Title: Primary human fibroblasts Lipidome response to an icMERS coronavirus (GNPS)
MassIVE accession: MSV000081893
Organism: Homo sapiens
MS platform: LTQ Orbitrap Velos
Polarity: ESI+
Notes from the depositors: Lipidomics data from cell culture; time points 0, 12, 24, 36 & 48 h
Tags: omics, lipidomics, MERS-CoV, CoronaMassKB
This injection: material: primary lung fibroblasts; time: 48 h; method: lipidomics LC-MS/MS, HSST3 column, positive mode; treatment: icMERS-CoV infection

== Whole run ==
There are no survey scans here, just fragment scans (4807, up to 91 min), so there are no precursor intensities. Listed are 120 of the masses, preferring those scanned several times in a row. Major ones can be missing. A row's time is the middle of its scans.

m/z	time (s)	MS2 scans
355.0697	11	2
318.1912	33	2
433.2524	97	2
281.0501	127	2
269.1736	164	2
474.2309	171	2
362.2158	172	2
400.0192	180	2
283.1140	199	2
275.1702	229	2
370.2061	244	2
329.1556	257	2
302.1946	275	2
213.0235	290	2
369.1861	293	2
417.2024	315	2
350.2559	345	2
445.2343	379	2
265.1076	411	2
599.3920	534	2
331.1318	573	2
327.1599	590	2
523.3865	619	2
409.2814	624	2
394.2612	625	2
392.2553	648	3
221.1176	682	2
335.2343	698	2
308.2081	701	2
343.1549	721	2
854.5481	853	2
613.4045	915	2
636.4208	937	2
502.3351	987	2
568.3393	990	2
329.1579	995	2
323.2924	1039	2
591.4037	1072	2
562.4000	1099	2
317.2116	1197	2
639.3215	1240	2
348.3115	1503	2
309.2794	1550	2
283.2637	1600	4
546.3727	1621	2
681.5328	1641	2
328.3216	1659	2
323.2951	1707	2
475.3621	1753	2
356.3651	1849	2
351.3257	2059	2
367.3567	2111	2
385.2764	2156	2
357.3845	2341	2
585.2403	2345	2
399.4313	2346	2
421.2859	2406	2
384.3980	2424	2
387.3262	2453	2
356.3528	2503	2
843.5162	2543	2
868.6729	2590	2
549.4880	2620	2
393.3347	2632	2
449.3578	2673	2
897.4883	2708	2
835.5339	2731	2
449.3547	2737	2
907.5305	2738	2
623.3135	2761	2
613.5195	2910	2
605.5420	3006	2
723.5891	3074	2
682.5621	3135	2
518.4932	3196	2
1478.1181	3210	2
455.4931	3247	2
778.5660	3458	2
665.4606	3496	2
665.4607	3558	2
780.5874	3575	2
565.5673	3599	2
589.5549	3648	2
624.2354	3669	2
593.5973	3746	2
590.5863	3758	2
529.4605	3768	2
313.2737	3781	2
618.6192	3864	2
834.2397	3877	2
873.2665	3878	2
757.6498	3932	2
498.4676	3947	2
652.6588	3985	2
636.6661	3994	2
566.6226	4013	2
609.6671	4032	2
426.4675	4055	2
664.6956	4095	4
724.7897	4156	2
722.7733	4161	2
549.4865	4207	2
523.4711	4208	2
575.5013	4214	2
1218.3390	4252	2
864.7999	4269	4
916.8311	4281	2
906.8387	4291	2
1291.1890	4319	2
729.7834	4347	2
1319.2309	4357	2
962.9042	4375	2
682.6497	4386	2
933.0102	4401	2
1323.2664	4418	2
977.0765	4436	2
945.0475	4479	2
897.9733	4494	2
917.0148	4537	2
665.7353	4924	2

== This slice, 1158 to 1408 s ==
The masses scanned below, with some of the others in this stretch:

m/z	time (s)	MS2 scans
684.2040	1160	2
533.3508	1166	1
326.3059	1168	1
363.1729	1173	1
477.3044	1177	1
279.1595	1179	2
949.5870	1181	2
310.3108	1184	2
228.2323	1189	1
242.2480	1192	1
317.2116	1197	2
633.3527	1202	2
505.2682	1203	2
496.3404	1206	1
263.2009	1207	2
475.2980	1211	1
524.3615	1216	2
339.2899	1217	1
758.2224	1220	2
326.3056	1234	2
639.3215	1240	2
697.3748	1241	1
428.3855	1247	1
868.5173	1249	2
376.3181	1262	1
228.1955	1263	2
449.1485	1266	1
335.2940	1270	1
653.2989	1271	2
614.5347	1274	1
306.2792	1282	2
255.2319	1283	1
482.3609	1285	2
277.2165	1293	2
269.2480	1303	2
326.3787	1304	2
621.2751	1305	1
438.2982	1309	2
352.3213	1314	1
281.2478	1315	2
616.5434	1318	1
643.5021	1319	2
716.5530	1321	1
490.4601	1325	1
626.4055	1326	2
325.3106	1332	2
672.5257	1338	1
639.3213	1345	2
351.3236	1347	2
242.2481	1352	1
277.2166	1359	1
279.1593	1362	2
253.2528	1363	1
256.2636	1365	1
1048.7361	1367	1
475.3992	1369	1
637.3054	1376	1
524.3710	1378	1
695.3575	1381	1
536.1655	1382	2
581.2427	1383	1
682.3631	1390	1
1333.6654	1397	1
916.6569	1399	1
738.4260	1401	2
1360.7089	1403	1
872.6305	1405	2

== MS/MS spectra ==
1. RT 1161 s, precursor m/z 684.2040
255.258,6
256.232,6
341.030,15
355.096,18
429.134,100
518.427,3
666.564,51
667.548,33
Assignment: Likely siloxane background ion. A better scan would help confirm this. Confidence 0.93.

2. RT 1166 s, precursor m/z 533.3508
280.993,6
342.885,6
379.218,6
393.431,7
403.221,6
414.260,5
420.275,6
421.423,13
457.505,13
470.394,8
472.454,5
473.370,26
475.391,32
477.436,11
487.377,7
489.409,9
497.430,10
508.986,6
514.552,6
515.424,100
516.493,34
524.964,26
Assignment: Best ion formula, uncertain: C30H50N2O4P+. Another ion of the same compound would help confirm this. Some main peaks are unassigned, so the spectrum may be mixed.

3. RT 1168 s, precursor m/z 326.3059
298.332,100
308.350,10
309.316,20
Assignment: Ion formula C20H40NO2+; adduct and structure open. Some main peaks are unassigned, so the spectrum may be mixed.

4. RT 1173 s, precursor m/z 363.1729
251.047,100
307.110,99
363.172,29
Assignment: Precursor loses C4H8 to 307.110. Assigned product ions: 307.110 C16H20O4P+, 251.047 C12H12O4P+. Best ion formula, uncertain: C20H28O4P+. Confidence 0.54. Class: Organic phosphoric acids and derivatives.
Chance of each structure for C20H27O4P [M+H]+: 23% bis(4-tert-butylphenyl) hydrogen phosphate, CC(C)(C)c1ccc(OP(=O)(O)Oc2ccc(C(C)(C)C)cc2)cc1 | 8% bis(2-tert-butylphenyl) hydrogen phosphate, CC(C)(C)c1ccccc1OP(=O)(O)Oc1ccccc1C(C)(C)C | 69% none of these

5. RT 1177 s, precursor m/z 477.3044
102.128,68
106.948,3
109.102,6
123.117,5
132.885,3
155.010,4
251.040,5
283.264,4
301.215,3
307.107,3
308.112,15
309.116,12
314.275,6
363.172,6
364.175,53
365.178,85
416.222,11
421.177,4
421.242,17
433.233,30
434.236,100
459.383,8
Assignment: Precursor loses C4H8 to 421.242. Low-mass fragments fit 109.102 C8H13+, 102.128 C6H16N+. No formula scored well. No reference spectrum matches.

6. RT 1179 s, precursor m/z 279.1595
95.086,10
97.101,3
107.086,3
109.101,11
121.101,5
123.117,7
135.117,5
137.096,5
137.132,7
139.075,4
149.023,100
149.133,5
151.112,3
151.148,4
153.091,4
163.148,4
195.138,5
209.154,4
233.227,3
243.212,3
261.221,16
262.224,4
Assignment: Fragments: 195.138 C12H19O2+, 149.023 C8H5O3+, 137.132 C10H17+, 123.117 C9H15+, 109.101 C8H13+, 95.086 C7H11+. Likely formula C16H22O4 ([M+H]+, ion C16H23O4+). Confidence 0.97.
Chance of each structure for C16H22O4 [M+H]+: 20% Dibutyl phthalate, CCCCOC(=O)c1ccccc1C(=O)OCCCC | 11% Diisobutyl phthalate, CC(C)COC(=O)c1ccccc1C(=O)OCC(C)C | 6% MEHP, CCCCC(CC)COC(=O)c1ccccc1C(=O)O | 4% Octyl hydrogen phthalate, CCCCCCCCOC(=O)c1ccccc1C(=O)O | 59% none of these

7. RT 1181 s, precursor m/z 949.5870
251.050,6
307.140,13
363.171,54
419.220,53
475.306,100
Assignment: Best ion formula, uncertain: C56H87O8P2+. A better scan would help confirm this.

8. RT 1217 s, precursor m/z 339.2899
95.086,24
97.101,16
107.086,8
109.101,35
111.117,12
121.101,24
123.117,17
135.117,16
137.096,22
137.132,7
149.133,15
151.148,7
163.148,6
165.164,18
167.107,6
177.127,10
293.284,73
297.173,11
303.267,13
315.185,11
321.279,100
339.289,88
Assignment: Assigned ions: 321.279 C21H37O2+, 293.284 C20H37O+, 109.101 C8H13+, 95.086 C7H11+. Likely formula C21H38O3 ([M+H]+, ion C21H39O3+). Confidence 0.75.

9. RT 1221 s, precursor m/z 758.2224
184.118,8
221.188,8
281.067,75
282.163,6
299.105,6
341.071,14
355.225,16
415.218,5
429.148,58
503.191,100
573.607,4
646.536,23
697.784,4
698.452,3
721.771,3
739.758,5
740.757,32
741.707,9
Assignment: Likely siloxane background ion. A better scan would help confirm this. Confidence 0.93.

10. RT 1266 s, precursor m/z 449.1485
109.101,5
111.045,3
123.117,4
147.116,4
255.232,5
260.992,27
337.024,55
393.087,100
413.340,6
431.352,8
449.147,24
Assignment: Precursor loses C4H8 to 393.087. Low-mass fragments fit 109.101 C8H13+. No formula scored well. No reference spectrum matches.

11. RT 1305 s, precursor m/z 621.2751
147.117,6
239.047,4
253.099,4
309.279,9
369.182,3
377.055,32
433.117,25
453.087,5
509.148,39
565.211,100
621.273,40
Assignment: Precursor loses C4H8 to 565.211. Low-mass fragments fit 147.117 C11H15+. No formula scored well. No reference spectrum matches.

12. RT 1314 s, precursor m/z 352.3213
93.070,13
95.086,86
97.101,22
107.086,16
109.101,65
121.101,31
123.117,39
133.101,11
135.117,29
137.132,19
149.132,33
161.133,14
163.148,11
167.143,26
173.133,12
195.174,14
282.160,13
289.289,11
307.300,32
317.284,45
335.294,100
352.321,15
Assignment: Fragments: 335.294 C22H39O2+, 317.284 C22H37O+, 149.132 C11H17+, 123.117 C9H15+, 109.101 C8H13+, 95.086 C7H11+. Ion formula C22H42NO2+; adduct and structure open. Confidence 0.99.

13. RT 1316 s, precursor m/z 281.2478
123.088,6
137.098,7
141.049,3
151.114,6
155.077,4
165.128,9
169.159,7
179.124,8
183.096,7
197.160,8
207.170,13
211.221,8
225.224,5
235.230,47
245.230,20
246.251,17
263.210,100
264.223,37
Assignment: Ion formula C18H33O2+; adduct and structure open. A better scan would help confirm this. Some main peaks are unassigned, so the spectrum may be mixed.

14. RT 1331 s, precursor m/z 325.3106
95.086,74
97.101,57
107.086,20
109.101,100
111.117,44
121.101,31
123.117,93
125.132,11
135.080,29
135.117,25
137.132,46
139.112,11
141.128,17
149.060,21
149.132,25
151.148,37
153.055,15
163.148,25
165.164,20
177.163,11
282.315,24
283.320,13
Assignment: Assigned ions: 137.132 C10H17+, 123.117 C9H15+, 111.117 C8H15+, 109.101 C8H13+, 97.101 C7H13+, 95.086 C7H11+. Likely formula C21H40O2 ([M+H]+, ion C21H41O2+). Confidence 0.88.

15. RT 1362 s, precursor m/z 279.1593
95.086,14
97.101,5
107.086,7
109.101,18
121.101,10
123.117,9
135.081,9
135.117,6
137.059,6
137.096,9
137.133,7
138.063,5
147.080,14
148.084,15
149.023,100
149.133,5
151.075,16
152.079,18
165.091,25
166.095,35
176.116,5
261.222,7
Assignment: Fragments: 165.091 C10H13O2+, 151.075 C9H11O2+, 149.023 C8H5O3+, 147.080 C10H11O+, 109.101 C8H13+, 95.086 C7H11+. Likely formula C16H22O4 ([M+H]+, ion C16H23O4+). Confidence 0.91. Class: Benzene and substituted derivatives.
Chance of each structure for C16H22O4 [M+H]+: 20% Dibutyl phthalate, CCCCOC(=O)c1ccccc1C(=O)OCCCC | 11% Diisobutyl phthalate, CC(C)COC(=O)c1ccccc1C(=O)OCC(C)C | 6% MEHP, CCCCC(CC)COC(=O)c1ccccc1C(=O)O | 4% Octyl hydrogen phthalate, CCCCCCCCOC(=O)c1ccccc1C(=O)O | 59% none of these

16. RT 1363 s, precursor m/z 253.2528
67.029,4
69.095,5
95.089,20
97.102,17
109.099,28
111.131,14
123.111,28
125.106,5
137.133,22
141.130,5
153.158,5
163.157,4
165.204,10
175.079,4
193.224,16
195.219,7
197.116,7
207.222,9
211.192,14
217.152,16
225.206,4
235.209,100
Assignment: Ion formula C17H33O+; adduct and structure open. A better scan would help confirm this. Some main peaks are unassigned, so the spectrum may be mixed.

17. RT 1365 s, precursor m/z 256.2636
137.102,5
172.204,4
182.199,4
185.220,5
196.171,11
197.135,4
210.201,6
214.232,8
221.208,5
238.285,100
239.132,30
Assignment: Best ion formula, uncertain: C16H34NO+. A better scan would help confirm this.

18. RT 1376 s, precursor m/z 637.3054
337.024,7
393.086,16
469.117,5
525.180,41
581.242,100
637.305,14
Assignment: Precursor loses C4H8 to 581.242. Best ion formula, uncertain: C33H51O8P2+. Another ion of the same compound would help confirm this. Confidence 0.57.

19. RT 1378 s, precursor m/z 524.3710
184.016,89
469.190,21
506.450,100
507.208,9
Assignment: Ion formula C26H55NO7P+; adduct and structure open. A better scan would help confirm this. Some main peaks are unassigned, so the spectrum may be mixed.

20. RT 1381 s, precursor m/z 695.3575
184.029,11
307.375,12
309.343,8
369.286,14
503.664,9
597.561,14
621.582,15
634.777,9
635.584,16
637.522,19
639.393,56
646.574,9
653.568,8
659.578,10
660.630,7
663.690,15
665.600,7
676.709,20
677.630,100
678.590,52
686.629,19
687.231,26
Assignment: Best ion formula, uncertain: C35H57N2O8P2+. Another ion of the same compound would help confirm this. Some main peaks are unassigned, so the spectrum may be mixed.

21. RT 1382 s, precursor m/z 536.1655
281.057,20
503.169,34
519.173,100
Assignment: Likely siloxane background ion. A better scan would help confirm this. Confidence 0.93.

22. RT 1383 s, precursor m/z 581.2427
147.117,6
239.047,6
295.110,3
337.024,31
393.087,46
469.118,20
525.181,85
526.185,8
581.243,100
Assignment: Precursor loses C4H8 to 525.181. Low-mass fragments fit 147.117 C11H15+. No formula scored well. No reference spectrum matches.

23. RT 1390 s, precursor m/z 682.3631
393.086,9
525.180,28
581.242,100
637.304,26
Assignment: Precursor loses C2H7N to 637.304. Candidate ion formulas, none certain: C35H56NO10S+, score 0.19. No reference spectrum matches.

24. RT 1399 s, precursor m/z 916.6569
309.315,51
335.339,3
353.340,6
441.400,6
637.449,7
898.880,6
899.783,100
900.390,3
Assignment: Best ion formula, uncertain: C46H94NO16+. A better scan would help confirm this. Some main peaks are unassigned, so the spectrum may be mixed.

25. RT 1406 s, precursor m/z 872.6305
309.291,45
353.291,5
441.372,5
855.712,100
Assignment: Ion formula C44H90NO15+; adduct and structure open. A better scan would help confirm this. Some main peaks are unassigned, so the spectrum may be mixed.

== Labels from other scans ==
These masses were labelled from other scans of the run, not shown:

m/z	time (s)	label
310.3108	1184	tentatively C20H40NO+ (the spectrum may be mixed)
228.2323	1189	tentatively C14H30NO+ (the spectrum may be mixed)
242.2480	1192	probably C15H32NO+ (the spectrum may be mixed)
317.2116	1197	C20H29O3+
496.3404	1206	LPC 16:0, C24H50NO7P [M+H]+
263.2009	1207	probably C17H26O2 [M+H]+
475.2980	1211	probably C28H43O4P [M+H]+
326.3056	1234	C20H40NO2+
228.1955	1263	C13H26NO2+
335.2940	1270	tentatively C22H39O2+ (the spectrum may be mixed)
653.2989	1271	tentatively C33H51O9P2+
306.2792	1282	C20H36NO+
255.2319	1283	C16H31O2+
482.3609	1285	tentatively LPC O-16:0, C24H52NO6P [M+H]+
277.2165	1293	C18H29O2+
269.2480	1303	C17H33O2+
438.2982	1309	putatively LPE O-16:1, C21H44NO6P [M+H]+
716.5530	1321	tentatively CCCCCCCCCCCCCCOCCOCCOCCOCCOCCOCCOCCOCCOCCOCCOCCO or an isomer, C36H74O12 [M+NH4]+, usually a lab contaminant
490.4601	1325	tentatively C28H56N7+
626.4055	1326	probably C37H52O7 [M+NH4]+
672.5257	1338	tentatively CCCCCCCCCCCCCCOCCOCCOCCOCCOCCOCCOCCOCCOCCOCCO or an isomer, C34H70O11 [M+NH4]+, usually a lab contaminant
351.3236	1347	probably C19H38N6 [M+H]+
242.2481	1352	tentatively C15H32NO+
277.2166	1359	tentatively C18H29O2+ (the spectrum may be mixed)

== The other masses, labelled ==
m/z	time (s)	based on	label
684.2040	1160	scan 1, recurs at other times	probably a siloxane background ion (perhaps background, or a peak's tail)
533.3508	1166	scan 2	tentatively C30H50N2O4P+ (the spectrum may be mixed)
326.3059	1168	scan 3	probably C20H40NO2+ (the spectrum may be mixed)
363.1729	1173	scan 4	tentatively C20H28O4P+
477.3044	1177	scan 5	not assigned
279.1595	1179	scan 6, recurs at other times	probably C16H22O4 [M+H]+ (perhaps background, or a peak's tail)
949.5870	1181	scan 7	tentatively C56H87O8P2+
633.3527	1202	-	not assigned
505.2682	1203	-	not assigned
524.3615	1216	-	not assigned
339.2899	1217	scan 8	probably C21H38O3 [M+H]+
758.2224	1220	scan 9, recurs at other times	probably a siloxane background ion (perhaps background, or a peak's tail)
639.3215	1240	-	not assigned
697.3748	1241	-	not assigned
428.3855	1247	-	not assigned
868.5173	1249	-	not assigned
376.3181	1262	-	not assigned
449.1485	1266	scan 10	not assigned
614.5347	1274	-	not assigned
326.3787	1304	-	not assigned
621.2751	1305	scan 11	not assigned
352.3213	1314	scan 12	C22H42NO2+
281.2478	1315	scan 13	probably C18H33O2+ (the spectrum may be mixed)
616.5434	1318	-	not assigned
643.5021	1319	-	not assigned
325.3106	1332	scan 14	probably C21H40O2 [M+H]+
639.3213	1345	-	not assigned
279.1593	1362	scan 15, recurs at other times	probably C16H22O4 [M+H]+ (perhaps background, or a peak's tail)
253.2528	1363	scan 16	probably C17H33O+ (the spectrum may be mixed)
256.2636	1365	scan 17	tentatively C16H34NO+
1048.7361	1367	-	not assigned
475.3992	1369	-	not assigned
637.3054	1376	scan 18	tentatively C33H51O8P2+
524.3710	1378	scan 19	probably C26H55NO7P+ (the spectrum may be mixed)
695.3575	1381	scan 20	tentatively C35H57N2O8P2+ (the spectrum may be mixed)
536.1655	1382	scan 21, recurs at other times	probably a siloxane background ion (perhaps background, or a peak's tail)
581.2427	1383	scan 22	not assigned
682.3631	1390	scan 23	not assigned
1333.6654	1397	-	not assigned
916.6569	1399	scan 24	tentatively C46H94NO16+ (the spectrum may be mixed)
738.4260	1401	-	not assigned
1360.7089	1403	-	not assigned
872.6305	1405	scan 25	probably C44H90NO15+ (the spectrum may be mixed)